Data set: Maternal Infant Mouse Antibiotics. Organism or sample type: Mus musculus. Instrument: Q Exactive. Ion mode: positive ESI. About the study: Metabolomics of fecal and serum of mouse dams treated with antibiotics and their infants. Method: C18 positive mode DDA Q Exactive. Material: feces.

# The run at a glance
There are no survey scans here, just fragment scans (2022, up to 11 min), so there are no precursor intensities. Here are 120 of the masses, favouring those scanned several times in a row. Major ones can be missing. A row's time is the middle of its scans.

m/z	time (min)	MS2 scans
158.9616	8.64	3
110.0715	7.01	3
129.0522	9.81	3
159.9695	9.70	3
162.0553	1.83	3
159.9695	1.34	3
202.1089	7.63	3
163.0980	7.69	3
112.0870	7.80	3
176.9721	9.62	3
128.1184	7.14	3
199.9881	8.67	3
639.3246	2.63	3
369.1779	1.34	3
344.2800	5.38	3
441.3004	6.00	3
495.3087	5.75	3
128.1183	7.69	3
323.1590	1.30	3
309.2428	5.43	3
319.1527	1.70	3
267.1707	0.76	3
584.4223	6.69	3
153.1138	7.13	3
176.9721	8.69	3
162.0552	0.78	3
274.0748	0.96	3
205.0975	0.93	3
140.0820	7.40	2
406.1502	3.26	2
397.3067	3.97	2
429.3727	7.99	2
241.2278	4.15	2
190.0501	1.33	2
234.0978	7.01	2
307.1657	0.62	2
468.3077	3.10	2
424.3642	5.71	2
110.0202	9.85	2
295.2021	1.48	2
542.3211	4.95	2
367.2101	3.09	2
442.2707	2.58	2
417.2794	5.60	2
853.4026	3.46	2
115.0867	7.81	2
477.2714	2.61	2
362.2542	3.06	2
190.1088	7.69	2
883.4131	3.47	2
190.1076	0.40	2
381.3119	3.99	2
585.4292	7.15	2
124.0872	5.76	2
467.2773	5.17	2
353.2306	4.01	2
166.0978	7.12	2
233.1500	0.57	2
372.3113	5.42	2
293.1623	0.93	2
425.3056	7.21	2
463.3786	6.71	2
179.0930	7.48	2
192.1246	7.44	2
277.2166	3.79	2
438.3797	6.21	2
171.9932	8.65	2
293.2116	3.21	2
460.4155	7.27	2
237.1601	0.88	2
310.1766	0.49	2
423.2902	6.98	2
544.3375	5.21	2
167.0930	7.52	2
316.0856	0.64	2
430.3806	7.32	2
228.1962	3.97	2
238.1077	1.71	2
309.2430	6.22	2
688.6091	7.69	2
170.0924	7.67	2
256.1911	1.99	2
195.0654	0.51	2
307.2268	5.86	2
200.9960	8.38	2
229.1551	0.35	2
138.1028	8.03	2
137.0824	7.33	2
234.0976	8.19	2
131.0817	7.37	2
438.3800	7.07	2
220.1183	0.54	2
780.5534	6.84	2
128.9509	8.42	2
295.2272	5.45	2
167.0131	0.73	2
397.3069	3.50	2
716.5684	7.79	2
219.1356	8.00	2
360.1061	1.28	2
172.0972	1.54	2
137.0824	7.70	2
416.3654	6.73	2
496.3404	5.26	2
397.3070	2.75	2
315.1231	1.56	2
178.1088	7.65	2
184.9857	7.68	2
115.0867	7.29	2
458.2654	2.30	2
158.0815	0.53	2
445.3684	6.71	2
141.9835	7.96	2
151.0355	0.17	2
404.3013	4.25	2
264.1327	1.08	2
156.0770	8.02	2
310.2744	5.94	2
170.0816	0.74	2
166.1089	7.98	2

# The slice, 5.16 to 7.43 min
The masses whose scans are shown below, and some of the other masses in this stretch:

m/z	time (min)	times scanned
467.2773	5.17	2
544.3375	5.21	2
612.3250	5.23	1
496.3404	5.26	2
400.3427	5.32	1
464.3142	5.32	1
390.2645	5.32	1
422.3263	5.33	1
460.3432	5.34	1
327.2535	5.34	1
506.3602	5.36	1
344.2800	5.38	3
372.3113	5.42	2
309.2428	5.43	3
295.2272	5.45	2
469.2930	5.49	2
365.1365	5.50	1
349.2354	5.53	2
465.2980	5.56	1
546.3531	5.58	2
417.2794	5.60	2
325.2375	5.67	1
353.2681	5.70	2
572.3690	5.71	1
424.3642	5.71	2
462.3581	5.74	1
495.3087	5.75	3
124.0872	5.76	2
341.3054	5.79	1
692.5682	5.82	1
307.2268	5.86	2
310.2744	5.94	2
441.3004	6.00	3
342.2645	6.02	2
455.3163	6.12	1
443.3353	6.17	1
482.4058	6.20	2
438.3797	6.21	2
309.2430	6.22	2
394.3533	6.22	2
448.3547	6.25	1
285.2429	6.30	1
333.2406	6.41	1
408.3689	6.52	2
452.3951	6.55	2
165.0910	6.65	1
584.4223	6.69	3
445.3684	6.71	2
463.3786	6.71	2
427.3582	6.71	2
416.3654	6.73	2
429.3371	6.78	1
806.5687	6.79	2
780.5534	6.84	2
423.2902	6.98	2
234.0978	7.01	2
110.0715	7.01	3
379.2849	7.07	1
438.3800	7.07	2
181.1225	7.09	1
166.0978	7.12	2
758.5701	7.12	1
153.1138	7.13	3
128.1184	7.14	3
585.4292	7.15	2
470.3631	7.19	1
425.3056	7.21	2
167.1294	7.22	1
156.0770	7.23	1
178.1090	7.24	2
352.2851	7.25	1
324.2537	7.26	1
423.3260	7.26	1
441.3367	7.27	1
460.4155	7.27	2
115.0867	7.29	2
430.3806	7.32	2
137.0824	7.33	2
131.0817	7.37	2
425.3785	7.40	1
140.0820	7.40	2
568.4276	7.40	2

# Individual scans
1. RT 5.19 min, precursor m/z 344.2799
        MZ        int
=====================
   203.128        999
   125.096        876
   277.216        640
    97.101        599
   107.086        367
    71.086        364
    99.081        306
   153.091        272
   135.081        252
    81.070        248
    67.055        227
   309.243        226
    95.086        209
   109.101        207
Composition C19H38NO4+; not identified further. Likely class: Fatty Acyls.
Annotated peaks:
- m/z 67.055 C5H7+
- m/z 71.086 C5H11+
- m/z 81.070 C6H9+
- m/z 95.086 C7H11+
- m/z 97.101 C7H13+
- m/z 99.081 C6H11O+
- m/z 107.086 C8H11+
- m/z 109.101 C8H13+
- m/z 125.096 C8H13O+
- m/z 135.081 C9H11O+
- m/z 153.091 C9H13O2+
- m/z 203.128 C10H19O4+ (C9H19N lost)
- m/z 277.216 C18H29O2+
- m/z 309.243 C19H33O3+ (H2O + NH3 lost)

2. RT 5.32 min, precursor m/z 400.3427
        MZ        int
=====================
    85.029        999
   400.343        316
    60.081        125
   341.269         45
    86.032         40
Composition C23H46NO4+; not identified further. Likely class: Fatty Acyls.
Annotated peaks:
- m/z 60.081 C3H10N+
- m/z 85.029 C4H5O2+
- m/z 341.269 C20H37O4+ (C3H9N lost)
- m/z 400.343 C23H46NO4+ (precursor)

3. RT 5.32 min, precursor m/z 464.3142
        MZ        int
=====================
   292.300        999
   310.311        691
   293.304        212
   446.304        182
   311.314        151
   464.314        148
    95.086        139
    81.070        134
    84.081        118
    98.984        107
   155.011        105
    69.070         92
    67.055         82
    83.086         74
Ion C23H47NO6P+, likely [M+H]+ of C23H46NO6P; structure open. Likely class: Glycerophospholipids.
Chance of each structure for C23H46NO6P [M+H]+:
- 0.13 CCCCCC=CCC=CCCCCCCCCNCCOP(=O)(O)OCC(O)CO (in silico)
- 0.87 none of these
Annotated peaks:
- m/z 67.055 C5H7+
- m/z 69.070 C5H9+
- m/z 81.070 C6H9+
- m/z 83.086 C6H11+
- m/z 84.081 C5H10N+
- m/z 95.086 C7H11+
- m/z 98.984 H4O4P+
- m/z 155.011 C3H8O5P+
- m/z 292.300 C20H38N+ (C3H9O6P lost)
- m/z 310.311 C20H40NO+ (C3H7O5P lost)
- m/z 446.304 C23H45NO5P+ (H2O lost)
- m/z 464.314 C23H47NO6P+ (precursor)

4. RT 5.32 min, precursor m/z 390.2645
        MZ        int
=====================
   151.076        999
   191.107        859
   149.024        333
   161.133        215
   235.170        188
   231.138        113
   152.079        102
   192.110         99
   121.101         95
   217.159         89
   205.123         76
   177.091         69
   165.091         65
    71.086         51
Composition C23H36NO4+; not identified further. Likely class: Prenol lipids.
Annotated peaks:
- m/z 71.086 C5H11+
- m/z 149.024 C8H5O3+
- m/z 151.076 C9H11O2+
- m/z 161.133 C12H17+
- m/z 165.091 C10H13O2+
- m/z 177.091 C11H13O2+
- m/z 191.107 C12H15O2+ (C11H21NO2 lost)
- m/z 205.123 C13H17O2+ (C10H19NO2 lost)
- m/z 217.159 C15H21O+ (C8H15NO3 lost)
- m/z 231.138 C15H19O2+ (C8H17NO2 lost)
- m/z 235.170 C15H23O2+ (C8H13NO2 lost)

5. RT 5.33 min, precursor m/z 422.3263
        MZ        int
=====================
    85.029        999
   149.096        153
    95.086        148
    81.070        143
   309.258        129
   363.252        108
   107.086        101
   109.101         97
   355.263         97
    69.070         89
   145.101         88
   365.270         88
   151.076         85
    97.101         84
Level 3: CAR 18:3 | C25H43NO4 | [M+H]+.
Annotated peaks:
- m/z 69.070 C5H9+
- m/z 81.070 C6H9+
- m/z 85.029 C4H5O2+
- m/z 95.086 C7H11+
- m/z 97.101 C7H13+
- m/z 107.086 C8H11+
- m/z 109.101 C8H13+
- m/z 145.101 C11H13+
- m/z 149.096 C10H13O+
- m/z 151.076 C9H11O2+
- m/z 309.258 C23H33+
- m/z 355.263 C24H35O2+
- m/z 365.270 C22H37O4+ (C3H7N lost)

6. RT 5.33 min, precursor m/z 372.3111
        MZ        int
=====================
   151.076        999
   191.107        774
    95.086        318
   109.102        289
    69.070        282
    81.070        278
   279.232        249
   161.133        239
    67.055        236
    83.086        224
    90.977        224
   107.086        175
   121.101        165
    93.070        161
Ion formula probably C21H42NO4+.
Annotated peaks:
- m/z 67.055 C5H7+
- m/z 69.070 C5H9+
- m/z 81.070 C6H9+
- m/z 83.086 C6H11+
- m/z 93.070 C7H9+
- m/z 95.086 C7H11+
- m/z 107.086 C8H11+
- m/z 109.102 C8H13+
- m/z 151.076 C9H11O2+
- m/z 161.133 C12H17+
- m/z 191.107 C12H15O2+
- m/z 279.232 C18H31O2+

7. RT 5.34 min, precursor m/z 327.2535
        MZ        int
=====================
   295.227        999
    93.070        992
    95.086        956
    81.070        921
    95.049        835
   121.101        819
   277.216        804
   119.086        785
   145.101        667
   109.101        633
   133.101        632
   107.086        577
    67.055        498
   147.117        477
Composition C19H35O4+; not identified further.
Annotated peaks:
- m/z 67.055 C5H7+
- m/z 81.070 C6H9+
- m/z 93.070 C7H9+
- m/z 95.049 C6H7O+
- m/z 95.086 C7H11+
- m/z 107.086 C8H11+
- m/z 109.101 C8H13+
- m/z 119.086 C9H11+
- m/z 133.101 C10H13+
- m/z 145.101 C11H13+
- m/z 147.117 C11H15+
- m/z 277.216 C18H29O2+
- m/z 295.227 C18H31O3+ (CH4O lost)

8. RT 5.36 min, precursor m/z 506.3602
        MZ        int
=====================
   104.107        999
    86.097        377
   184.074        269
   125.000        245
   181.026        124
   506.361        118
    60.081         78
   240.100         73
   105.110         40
Ion C26H53NO6P+, likely [M+H]+ of C26H52NO6P; structure open. Likely class: Glycerophospholipids.
Annotated peaks:
- m/z 60.081 C3H10N+
- m/z 86.097 C5H12N+
- m/z 104.107 C5H14NO+
- m/z 125.000 C2H6O4P+
- m/z 181.026 C5H10O5P+
- m/z 184.074 C5H15NO4P+
- m/z 240.100 C8H19NO5P+
- m/z 506.361 C26H53NO6P+ (precursor)

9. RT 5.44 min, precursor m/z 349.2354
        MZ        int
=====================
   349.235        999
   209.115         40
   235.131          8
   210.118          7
Ion formula probably C19H34NaO4+.
Annotated peaks:
- m/z 209.115 C10H18NaO3+ (C9H16O lost)
- m/z 235.131 C12H20NaO3+ (C7H14O lost)
- m/z 349.235 C19H34NaO4+ (precursor)

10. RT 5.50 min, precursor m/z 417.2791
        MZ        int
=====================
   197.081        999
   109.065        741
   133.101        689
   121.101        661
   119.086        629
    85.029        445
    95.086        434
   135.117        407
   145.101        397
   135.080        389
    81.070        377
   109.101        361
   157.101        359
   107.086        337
Ion formula probably C29H37O2+.
Annotated peaks:
- m/z 81.070 C6H9+
- m/z 85.029 C4H5O2+
- m/z 95.086 C7H11+
- m/z 107.086 C8H11+
- m/z 109.065 C7H9O+
- m/z 109.101 C8H13+
- m/z 119.086 C9H11+
- m/z 133.101 C10H13+
- m/z 135.080 C9H11O+
- m/z 135.117 C10H15+
- m/z 145.101 C11H13+
- m/z 157.101 C12H13+

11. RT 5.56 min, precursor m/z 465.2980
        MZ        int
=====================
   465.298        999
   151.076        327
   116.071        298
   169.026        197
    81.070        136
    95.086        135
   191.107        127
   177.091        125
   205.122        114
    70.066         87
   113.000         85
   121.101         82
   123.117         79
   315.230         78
Small ions: 151.076 C9H11O2+, 123.117 C9H15+, 116.071 C5H10NO2+, 95.086 C7H11+, 81.070 C6H9+, 70.066 C4H8N+. Possible markers: 70.066 (proline immonium).

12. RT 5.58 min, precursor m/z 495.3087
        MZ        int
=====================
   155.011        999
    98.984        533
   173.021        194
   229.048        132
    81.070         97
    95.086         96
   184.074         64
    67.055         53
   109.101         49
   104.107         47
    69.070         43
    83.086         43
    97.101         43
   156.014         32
Ion C24H48O8P+, likely [M+H]+ of C24H47O8P; structure open. Likely class: Glycerophospholipids.
Annotated peaks:
- m/z 67.055 C5H7+
- m/z 69.070 C5H9+
- m/z 81.070 C6H9+
- m/z 83.086 C6H11+
- m/z 95.086 C7H11+
- m/z 97.101 C7H13+
- m/z 98.984 H4O4P+
- m/z 109.101 C8H13+
- m/z 155.011 C3H8O5P+
- m/z 173.021 C3H10O6P+
- m/z 229.048 C6H14O7P+

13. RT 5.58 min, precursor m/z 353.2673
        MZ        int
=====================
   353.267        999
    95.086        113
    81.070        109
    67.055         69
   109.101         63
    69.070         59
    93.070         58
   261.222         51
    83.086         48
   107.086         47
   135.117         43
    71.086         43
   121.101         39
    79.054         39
Small ions: 135.117 C10H15+, 109.101 C8H13+, 107.086 C8H11+, 95.086 C7H11+, 93.070 C7H9+, 83.086 C6H11+, 81.070 C6H9+, 79.054 C6H7+, 71.086 C5H11+, 69.070 C5H9+, 67.055 C5H7+.

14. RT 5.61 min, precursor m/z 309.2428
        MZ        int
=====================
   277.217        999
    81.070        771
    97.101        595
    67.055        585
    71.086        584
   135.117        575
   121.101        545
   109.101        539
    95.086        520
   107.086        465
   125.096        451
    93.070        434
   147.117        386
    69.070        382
A weak lead: FA 18:3;O methyl ester, C19H32O3, [M+H]+.
Annotated peaks:
- m/z 67.055 C5H7+
- m/z 69.070 C5H9+
- m/z 71.086 C5H11+
- m/z 81.070 C6H9+
- m/z 93.070 C7H9+
- m/z 95.086 C7H11+
- m/z 97.101 C7H13+
- m/z 107.086 C8H11+
- m/z 109.101 C8H13+
- m/z 125.096 C8H13O+ (C11H20O2 lost)
- m/z 135.117 C10H15+ (C9H18O3 lost)
- m/z 147.117 C11H15+ (C8H18O3 lost)
- m/z 277.217 C18H29O2+ (CH4O lost)

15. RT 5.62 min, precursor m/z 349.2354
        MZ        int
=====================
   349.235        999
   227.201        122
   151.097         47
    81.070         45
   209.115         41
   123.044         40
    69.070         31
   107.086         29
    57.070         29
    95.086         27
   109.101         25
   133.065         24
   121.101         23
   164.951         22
Ion formula probably C19H34NaO4+. This scan alone may not settle the call.
Annotated peaks:
- m/z 57.070 C4H9+
- m/z 69.070 C5H9+
- m/z 81.070 C6H9+
- m/z 95.086 C7H11+
- m/z 107.086 C8H11+
- m/z 109.101 C8H13+
- m/z 123.044 C7H7O2+
- m/z 133.065 C9H9O+
- m/z 151.097 C6H15O4+ (C13H19Na lost)
- m/z 209.115 C10H18NaO3+ (C9H16O lost)
- m/z 227.201 C14H27O2+ (C5H7NaO2 lost)
- m/z 349.235 C19H34NaO4+ (precursor)

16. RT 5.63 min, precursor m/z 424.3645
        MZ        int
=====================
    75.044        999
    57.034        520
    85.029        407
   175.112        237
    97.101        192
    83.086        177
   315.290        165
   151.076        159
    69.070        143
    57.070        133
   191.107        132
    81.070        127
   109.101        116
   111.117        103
Ion C22H50NO6+, likely [M+NH4]+ of C22H46O6; structure open.
Chance of each structure for C22H46O6 [M+NH4]+:
- 0.26 3-[16-(2,3-dihydroxypropoxy)hexadecoxy]propane-1,2-diol, OCC(O)COCCCCCCCCCCCCCCCCOCC(O)CO
- 0.74 none of these
Annotated peaks:
- m/z 57.034 C3H5O+
- m/z 57.070 C4H9+
- m/z 69.070 C5H9+
- m/z 75.044 C3H7O2+
- m/z 81.070 C6H9+
- m/z 83.086 C6H11+
- m/z 85.029 C4H5O2+
- m/z 97.101 C7H13+
- m/z 109.101 C8H13+
- m/z 111.117 C8H15+
- m/z 151.076 C9H11O2+
- m/z 175.112 C12H15O+
- m/z 315.290 C19H39O3+

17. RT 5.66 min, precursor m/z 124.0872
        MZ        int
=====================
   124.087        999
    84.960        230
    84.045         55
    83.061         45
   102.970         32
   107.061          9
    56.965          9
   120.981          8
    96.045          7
Ion formula probably C6H10N3+. The call may need more than this one scan.

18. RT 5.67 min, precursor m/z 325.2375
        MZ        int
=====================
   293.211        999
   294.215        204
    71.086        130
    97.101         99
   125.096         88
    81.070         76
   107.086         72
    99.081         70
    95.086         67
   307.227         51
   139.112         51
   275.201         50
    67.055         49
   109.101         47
A weak lead: FA 18:3;O2 methyl ester, C19H32O4, [M+H]+.
Annotated peaks:
- m/z 67.055 C5H7+
- m/z 71.086 C5H11+
- m/z 81.070 C6H9+
- m/z 95.086 C7H11+
- m/z 97.101 C7H13+
- m/z 99.081 C6H11O+
- m/z 107.086 C8H11+
- m/z 109.101 C8H13+
- m/z 125.096 C8H13O+
- m/z 139.112 C9H15O+ (C10H18O3 lost)
- m/z 275.201 C18H27O2+
- m/z 293.211 C18H29O3+ (CH4O lost)
- m/z 307.227 C19H31O3+ (H2O lost)

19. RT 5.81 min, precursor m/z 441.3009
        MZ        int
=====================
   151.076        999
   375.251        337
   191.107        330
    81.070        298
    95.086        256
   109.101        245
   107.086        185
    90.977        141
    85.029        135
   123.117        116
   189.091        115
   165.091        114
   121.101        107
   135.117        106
Ion formula probably C28H41O4+.
Chance of each structure for C28H40O4 [M+H]+:
- 0.33 13'-carboxy-gamma-tocotrienol, CC(=CCCC(C)=CCCC1(C)CCc2cc(O)c(C)c(C)c2O1)CCC=C(C)C(=O)O
- 0.05 CC(=CCCC1(C)CCc2cc(O)cc(C)c2O1)CCC=C(C)CC(C)C=C(C)C(=O)O
- 0.03 CC(=CCCC(C)=CCCC1(C)CCc2c(C)c(O)cc(C)c2O1)CCC=C(C)C(=O)O
- 0.59 none of these
Annotated peaks:
- m/z 81.070 C6H9+
- m/z 85.029 C4H5O2+
- m/z 95.086 C7H11+
- m/z 107.086 C8H11+
- m/z 109.101 C8H13+
- m/z 123.117 C9H15+
- m/z 135.117 C10H15+
- m/z 151.076 C9H11O2+
- m/z 165.091 C10H13O2+
- m/z 189.091 C12H13O2+
- m/z 191.107 C12H15O2+

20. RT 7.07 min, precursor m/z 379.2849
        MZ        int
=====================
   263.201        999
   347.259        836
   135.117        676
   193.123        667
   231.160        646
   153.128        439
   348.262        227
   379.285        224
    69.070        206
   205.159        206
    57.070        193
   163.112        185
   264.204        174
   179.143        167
Ion C23H39O4+, likely [M+H]+ of C23H38O4; structure open.
Annotated peaks:
- m/z 57.070 C4H9+
- m/z 69.070 C5H9+
- m/z 135.117 C10H15+
- m/z 153.128 C10H17O+
- m/z 163.112 C11H15O+
- m/z 179.143 C12H19O+
- m/z 193.123 C12H17O2+ (C11H22O2 lost)
- m/z 205.159 C14H21O+ (C9H18O3 lost)
- m/z 231.160 C12H23O4+ (C11H16 lost)
- m/z 263.201 C17H27O2+ (C6H12O2 lost)
- m/z 347.259 C22H35O3+ (CH4O lost)
- m/z 379.285 C23H39O4+ (precursor)

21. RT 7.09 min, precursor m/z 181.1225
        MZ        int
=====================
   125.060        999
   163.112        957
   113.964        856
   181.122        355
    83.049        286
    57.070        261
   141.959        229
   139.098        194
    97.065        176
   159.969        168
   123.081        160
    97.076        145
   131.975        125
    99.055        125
Ion C11H17O2+, likely [M+H]+ of C11H16O2; structure open.
Chance of each structure for C11H16O2 [M+H]+:
- 0.11 Dihydroactinidiolide, CC1(C)CCCC2(C)OC(=O)C=C12
- 0.07 2,2-dimethyl-5,6,7,8-tetrahydro-3H-chromen-4-one, CC1(C)CC(=O)C2=C(CCCC2)O1
- 0.05 5,5-dimethyl-4-prop-2-enylcyclohexane-1,3-dione, C=CCC1C(=O)CC(=O)CC1(C)C
- 0.03 2,2-dimethyl-4,5,6,7-tetrahydro-3H-chromen-8-one, CC1(C)CCC2=C(O1)C(=O)CCC2
- 0.03 4-acetyl-3,5,5-trimethylcyclohex-2-en-1-one, CC(=O)C1C(C)=CC(=O)CC1(C)C
- 0.71 none of these
Annotated peaks:
- m/z 57.070 C4H9+ (C7H8O2 lost)
- m/z 83.049 C5H7O+ (C6H10O lost)
- m/z 97.065 C6H9O+ (C5H8O lost)
- m/z 123.081 C8H11O+ (C3H6O lost)
- m/z 125.060 C7H9O2+ (C4H8 lost)
- m/z 163.112 C11H15O+ (H2O lost)
- m/z 181.122 C11H17O2+ (precursor)

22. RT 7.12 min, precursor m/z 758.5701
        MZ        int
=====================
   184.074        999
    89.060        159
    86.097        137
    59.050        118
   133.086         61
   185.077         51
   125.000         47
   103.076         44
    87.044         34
PC 34:2, C42H80NO8P, [M+H]+; phosphatidylcholine by its class-specific fragments. Sum composition; the individual chains are not resolved.
Annotated peaks:
- m/z 59.050 C3H7O+
- m/z 86.097 C5H12N+
- m/z 103.076 C5H11O2+
- m/z 125.000 C2H6O4P+
- m/z 184.074 C5H15NO4P+

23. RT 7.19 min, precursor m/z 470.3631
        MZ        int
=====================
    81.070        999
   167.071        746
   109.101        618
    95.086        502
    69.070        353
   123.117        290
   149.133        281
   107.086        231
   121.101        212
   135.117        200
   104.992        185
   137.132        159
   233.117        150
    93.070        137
Composition C30H48NO3+; not identified further. Likely class: Prenol lipids.
Annotated peaks:
- m/z 69.070 C5H9+
- m/z 81.070 C6H9+
- m/z 93.070 C7H9+
- m/z 95.086 C7H11+
- m/z 107.086 C8H11+
- m/z 109.101 C8H13+
- m/z 123.117 C9H15+
- m/z 135.117 C10H15+
- m/z 137.132 C10H17+
- m/z 149.133 C11H17+
- m/z 167.071 C9H11O3+
- m/z 233.117 C14H17O3+

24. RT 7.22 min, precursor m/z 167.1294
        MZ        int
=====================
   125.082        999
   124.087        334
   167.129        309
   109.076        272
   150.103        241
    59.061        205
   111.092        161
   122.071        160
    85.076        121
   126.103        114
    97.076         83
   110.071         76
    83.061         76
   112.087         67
Composition C8H15N4+; not identified further.
Annotated peaks:
- m/z 59.061 C2H7N2+ (C6H8N2 lost)
- m/z 83.061 C4H7N2+ (C4H8N2 lost)
- m/z 85.076 C4H9N2+ (C4H6N2 lost)
- m/z 97.076 C5H9N2+ (C3H6N2 lost)
- m/z 109.076 C6H9N2+ (C2H6N2 lost)
- m/z 110.071 C5H8N3+ (C3H7N lost)
- m/z 111.092 C6H11N2+ (C2H4N2 lost)
- m/z 112.087 C5H10N3+ (C3H5N lost)
- m/z 122.071 C6H8N3+ (C2H7N lost)
- m/z 124.087 C6H10N3+ (C2H5N lost)
- m/z 125.082 C5H9N4+ (C3H6 lost)
- m/z 126.103 C6H12N3+ (C2H3N lost)
- m/z 150.103 C8H12N3+ (NH3 lost)
- m/z 167.129 C8H15N4+ (precursor)

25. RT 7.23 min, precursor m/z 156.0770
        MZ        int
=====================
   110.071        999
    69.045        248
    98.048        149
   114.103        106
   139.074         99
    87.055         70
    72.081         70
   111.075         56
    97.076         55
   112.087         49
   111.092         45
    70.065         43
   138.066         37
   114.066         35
Composition C6H10N3O2+; not identified further.
Annotated peaks:
- m/z 69.045 C3H5N2+ (C3H5NO2 lost)
- m/z 70.065 C4H8N+ (C2H2N2O2 lost)
- m/z 72.081 C4H10N+ (C2N2O2 lost)
- m/z 87.055 C3H7N2O+ (C3H3NO lost)
- m/z 97.076 C5H9N2+ (CHNO2 lost)
- m/z 110.071 C5H8N3+ (CH2O2 lost)
- m/z 112.087 C5H10N3+ (CO2 lost)

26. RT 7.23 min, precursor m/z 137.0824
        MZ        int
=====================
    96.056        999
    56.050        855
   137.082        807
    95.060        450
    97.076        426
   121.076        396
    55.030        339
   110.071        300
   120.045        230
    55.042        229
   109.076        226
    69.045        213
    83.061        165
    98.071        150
Composition C6H9N4+; not identified further.
Annotated peaks:
- m/z 55.030 C2H3N2+ (C4H6N2 lost)
- m/z 56.050 C3H6N+ (C3H3N3 lost)
- m/z 69.045 C3H5N2+ (C3H4N2 lost)
- m/z 83.061 C4H7N2+ (C2H2N2 lost)
- m/z 95.060 C5H7N2+ (CH2N2 lost)
- m/z 96.056 C4H6N3+ (C2H3N lost)
- m/z 97.076 C5H9N2+ (CN2 lost)
- m/z 98.071 C4H8N3+ (C2HN lost)
- m/z 110.071 C5H8N3+ (HCN lost)
- m/z 137.082 C6H9N4+ (precursor)

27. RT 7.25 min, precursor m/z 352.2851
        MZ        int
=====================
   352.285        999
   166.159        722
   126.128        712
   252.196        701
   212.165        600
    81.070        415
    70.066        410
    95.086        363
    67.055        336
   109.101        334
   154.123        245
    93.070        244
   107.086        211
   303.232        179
Composition C21H38NO3+; not identified further.
Annotated peaks:
- m/z 67.055 C5H7+
- m/z 70.066 C4H8N+
- m/z 81.070 C6H9+
- m/z 93.070 C7H9+
- m/z 95.086 C7H11+
- m/z 107.086 C8H11+
- m/z 109.101 C8H13+
- m/z 126.128 C8H16N+
- m/z 154.123 C9H16NO+ (C12H22O2 lost)
- m/z 166.159 C11H20N+ (C10H18O3 lost)
- m/z 212.165 C12H22NO2+ (C9H16O lost)
- m/z 252.196 C15H26NO2+ (C6H12O lost)
- m/z 303.232 C20H31O2+
- m/z 352.285 C21H38NO3+ (precursor)

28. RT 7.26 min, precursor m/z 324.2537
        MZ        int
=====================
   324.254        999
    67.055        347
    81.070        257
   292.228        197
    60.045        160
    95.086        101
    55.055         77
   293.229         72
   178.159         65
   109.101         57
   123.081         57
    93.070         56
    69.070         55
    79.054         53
Composition C19H34NO3+; not identified further.
Annotated peaks:
- m/z 55.055 C4H7+
- m/z 60.045 C2H6NO+
- m/z 67.055 C5H7+
- m/z 69.070 C5H9+
- m/z 79.054 C6H7+
- m/z 81.070 C6H9+
- m/z 93.070 C7H9+
- m/z 95.086 C7H11+
- m/z 109.101 C8H13+
- m/z 123.081 C8H11O+
- m/z 178.159 C12H20N+ (C7H14O3 lost)
- m/z 292.228 C18H30NO2+ (CH4O lost)
- m/z 324.254 C19H34NO3+ (precursor)

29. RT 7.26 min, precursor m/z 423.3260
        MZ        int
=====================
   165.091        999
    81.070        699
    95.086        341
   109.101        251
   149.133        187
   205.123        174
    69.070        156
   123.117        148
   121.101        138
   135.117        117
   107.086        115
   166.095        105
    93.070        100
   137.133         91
Composition C29H43O2+; not identified further. Likely class: Prenol lipids.
Annotated peaks:
- m/z 69.070 C5H9+
- m/z 81.070 C6H9+
- m/z 93.070 C7H9+
- m/z 95.086 C7H11+
- m/z 107.086 C8H11+
- m/z 109.101 C8H13+
- m/z 123.117 C9H15+
- m/z 135.117 C10H15+
- m/z 137.133 C10H17+
- m/z 149.133 C11H17+
- m/z 165.091 C10H13O2+
- m/z 205.123 C13H17O2+

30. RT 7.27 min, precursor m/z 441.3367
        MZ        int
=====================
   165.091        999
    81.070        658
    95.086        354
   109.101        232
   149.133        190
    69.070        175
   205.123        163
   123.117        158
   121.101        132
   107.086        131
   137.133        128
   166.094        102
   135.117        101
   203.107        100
Ion C29H45O3+, likely [M+H]+ of C29H44O3; structure open. Likely class: Prenol lipids.
Chance of each structure for C29H44O3 [M+H]+:
- 0.41 Vatiquinone, CC(C)=CCCC(C)=CCCC(C)=CCCC(C)(O)CCC1=C(C)C(=O)C(C)=C(C)C1=O
- 0.13 13'-hydroxy-alpha-tocotrienol, CC(=CCCC(C)=CCCC(C)=CCCC1(C)CCc2c(C)c(O)c(C)c(C)c2O1)CO
- 0.06 CC(C)=CCCC(C)=CCCC(C)=CCCC1(C)CCc2c(CO)c(O)c(C)c(C)c2O1
- 0.40 none of these
Annotated peaks:
- m/z 69.070 C5H9+
- m/z 81.070 C6H9+
- m/z 95.086 C7H11+
- m/z 107.086 C8H11+
- m/z 109.101 C8H13+
- m/z 123.117 C9H15+
- m/z 135.117 C10H15+
- m/z 137.133 C10H17+
- m/z 149.133 C11H17+
- m/z 165.091 C10H13O2+
- m/z 203.107 C13H15O2+
- m/z 205.123 C13H17O2+

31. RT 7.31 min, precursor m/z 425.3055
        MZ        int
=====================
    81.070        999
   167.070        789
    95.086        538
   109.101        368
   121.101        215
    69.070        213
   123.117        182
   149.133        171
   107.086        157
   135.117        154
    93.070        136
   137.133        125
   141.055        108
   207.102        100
Ion C28H41O3+, likely [M+H]+ of C28H40O3; structure open. Likely class: Prenol lipids.
Chance of each structure for C28H40O3 [M+H]+:
- 0.45 COC1=CC(=O)C(C)=C(CC=C(C)CCC=C(C)CCC=C(C)CCC=C(C)C)C1=O
- 0.03 COC1=CC(=O)C(CC=C(C)CCC=C(C)CCC=C(C)CCC=C(C)C)=C(C)C1=O (in silico)
- 0.52 none of these
Annotated peaks:
- m/z 69.070 C5H9+
- m/z 81.070 C6H9+
- m/z 93.070 C7H9+
- m/z 95.086 C7H11+
- m/z 107.086 C8H11+
- m/z 109.101 C8H13+
- m/z 123.117 C9H15+
- m/z 135.117 C10H15+
- m/z 137.133 C10H17+
- m/z 141.055 C7H9O3+
- m/z 149.133 C11H17+
- m/z 167.070 C9H11O3+
- m/z 207.102 C12H15O3+

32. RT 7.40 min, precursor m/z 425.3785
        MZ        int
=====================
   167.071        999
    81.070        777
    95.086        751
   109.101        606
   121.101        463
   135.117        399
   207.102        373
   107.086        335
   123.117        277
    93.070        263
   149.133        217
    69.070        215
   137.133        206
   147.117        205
Composition C30H49O+; not identified further.
Annotated peaks:
- m/z 69.070 C5H9+
- m/z 81.070 C6H9+
- m/z 93.070 C7H9+
- m/z 95.086 C7H11+
- m/z 107.086 C8H11+
- m/z 109.101 C8H13+
- m/z 123.117 C9H15+
- m/z 135.117 C10H15+
- m/z 137.133 C10H17+
- m/z 147.117 C11H15+
- m/z 149.133 C11H17+

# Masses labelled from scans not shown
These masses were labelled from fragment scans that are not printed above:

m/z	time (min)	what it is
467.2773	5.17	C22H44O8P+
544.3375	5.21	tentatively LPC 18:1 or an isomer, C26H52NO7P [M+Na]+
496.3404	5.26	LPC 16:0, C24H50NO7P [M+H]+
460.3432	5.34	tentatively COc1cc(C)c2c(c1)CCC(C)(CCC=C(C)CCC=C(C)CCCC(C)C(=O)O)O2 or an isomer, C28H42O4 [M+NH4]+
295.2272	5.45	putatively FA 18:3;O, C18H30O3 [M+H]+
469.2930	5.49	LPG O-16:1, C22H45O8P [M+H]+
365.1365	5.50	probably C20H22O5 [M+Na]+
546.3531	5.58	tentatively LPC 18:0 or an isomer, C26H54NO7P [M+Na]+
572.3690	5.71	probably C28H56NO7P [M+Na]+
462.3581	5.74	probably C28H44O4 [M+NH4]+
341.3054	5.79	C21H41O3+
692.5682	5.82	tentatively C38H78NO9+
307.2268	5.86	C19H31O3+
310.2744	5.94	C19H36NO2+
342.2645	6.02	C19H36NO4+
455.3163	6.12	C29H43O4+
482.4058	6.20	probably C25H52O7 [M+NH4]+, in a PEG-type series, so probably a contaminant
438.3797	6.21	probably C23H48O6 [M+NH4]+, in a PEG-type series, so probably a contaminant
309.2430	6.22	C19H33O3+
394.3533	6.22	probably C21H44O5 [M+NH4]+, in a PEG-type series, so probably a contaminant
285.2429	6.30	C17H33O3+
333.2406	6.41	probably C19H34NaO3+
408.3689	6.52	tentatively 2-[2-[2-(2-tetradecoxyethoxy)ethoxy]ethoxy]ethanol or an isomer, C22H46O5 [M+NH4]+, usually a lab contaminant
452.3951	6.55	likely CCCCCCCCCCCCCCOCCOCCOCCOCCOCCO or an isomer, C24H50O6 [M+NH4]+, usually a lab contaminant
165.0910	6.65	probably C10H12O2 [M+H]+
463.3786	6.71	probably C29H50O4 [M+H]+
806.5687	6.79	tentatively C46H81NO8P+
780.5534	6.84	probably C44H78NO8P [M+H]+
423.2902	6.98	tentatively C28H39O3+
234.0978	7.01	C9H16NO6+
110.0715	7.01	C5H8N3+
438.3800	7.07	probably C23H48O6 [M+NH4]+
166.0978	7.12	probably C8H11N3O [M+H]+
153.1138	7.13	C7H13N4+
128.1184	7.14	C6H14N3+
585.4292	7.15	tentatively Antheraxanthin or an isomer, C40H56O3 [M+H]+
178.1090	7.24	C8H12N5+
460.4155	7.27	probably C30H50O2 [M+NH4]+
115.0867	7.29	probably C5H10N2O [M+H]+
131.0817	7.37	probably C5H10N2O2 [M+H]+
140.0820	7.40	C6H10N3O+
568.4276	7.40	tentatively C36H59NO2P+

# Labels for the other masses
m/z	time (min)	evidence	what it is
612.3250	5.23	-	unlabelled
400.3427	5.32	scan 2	C23H46NO4+
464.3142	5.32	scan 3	probably C23H46NO6P [M+H]+
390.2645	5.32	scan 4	C23H36NO4+
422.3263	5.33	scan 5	CAR 18:3, C25H43NO4 [M+H]+
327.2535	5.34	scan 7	C19H35O4+
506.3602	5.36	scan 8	probably C26H52NO6P [M+H]+
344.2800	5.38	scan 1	C19H38NO4+
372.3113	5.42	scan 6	tentatively C21H42NO4+
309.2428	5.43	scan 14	tentatively FA 18:3;O methyl ester, C19H32O3 [M+H]+
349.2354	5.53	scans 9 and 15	tentatively C19H34NaO4+
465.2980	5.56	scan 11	unlabelled
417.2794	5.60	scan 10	tentatively C29H37O2+
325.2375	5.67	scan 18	tentatively FA 18:3;O2 methyl ester, C19H32O4 [M+H]+
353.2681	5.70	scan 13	unlabelled
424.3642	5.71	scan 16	probably C22H46O6 [M+NH4]+, in a PEG-type series, so probably a contaminant
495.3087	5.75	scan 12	probably C24H47O8P [M+H]+
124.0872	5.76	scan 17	tentatively C6H10N3+
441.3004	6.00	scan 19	tentatively C28H41O4+
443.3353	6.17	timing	probably [M+Na]+ of the molecule that gives 438.3797 (C23H48O6), in a PEG-type series, so probably a contaminant
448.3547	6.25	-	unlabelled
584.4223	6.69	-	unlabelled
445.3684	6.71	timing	probably [M+H-H2O]+ of the molecule that gives 463.3786 (C29H50O4)
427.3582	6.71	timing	probably [M+H-2H2O]+ of the molecule that gives 463.3786 (C29H50O4)
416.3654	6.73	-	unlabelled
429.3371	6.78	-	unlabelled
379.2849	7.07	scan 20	probably C23H38O4 [M+H]+
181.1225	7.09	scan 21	probably C11H16O2 [M+H]+
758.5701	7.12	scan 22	PC 34:2, C42H80NO8P [M+H]+
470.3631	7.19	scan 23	C30H48NO3+
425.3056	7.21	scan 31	probably C28H40O3 [M+H]+
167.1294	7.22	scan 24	C8H15N4+
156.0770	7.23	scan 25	C6H10N3O2+
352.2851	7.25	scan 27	C21H38NO3+
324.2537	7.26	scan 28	C19H34NO3+
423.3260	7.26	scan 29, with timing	probably [M+H-H2O]+ of the molecule that gives 441.3367 (C29H44O3)
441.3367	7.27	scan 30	probably C29H44O3 [M+H]+
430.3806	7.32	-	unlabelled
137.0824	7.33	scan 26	C6H9N4+
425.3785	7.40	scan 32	C30H49O+

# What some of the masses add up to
- At 6.21 min, 2 masses probably come from one molecule, C23H48O6, in a PEG-type series, so probably a contaminant: 438.3797 [M+NH4]+ and 443.3353 [M+Na]+.
- At 6.71 min, 3 masses probably come from one molecule, C29H50O4: 463.3786 [M+H]+, 445.3684 [M+H-H2O]+ and 427.3582 [M+H-2H2O]+.
- At 7.27 min, 2 masses probably come from one molecule, C29H44O3: 441.3367 [M+H]+ and 423.3260 [M+H-H2O]+.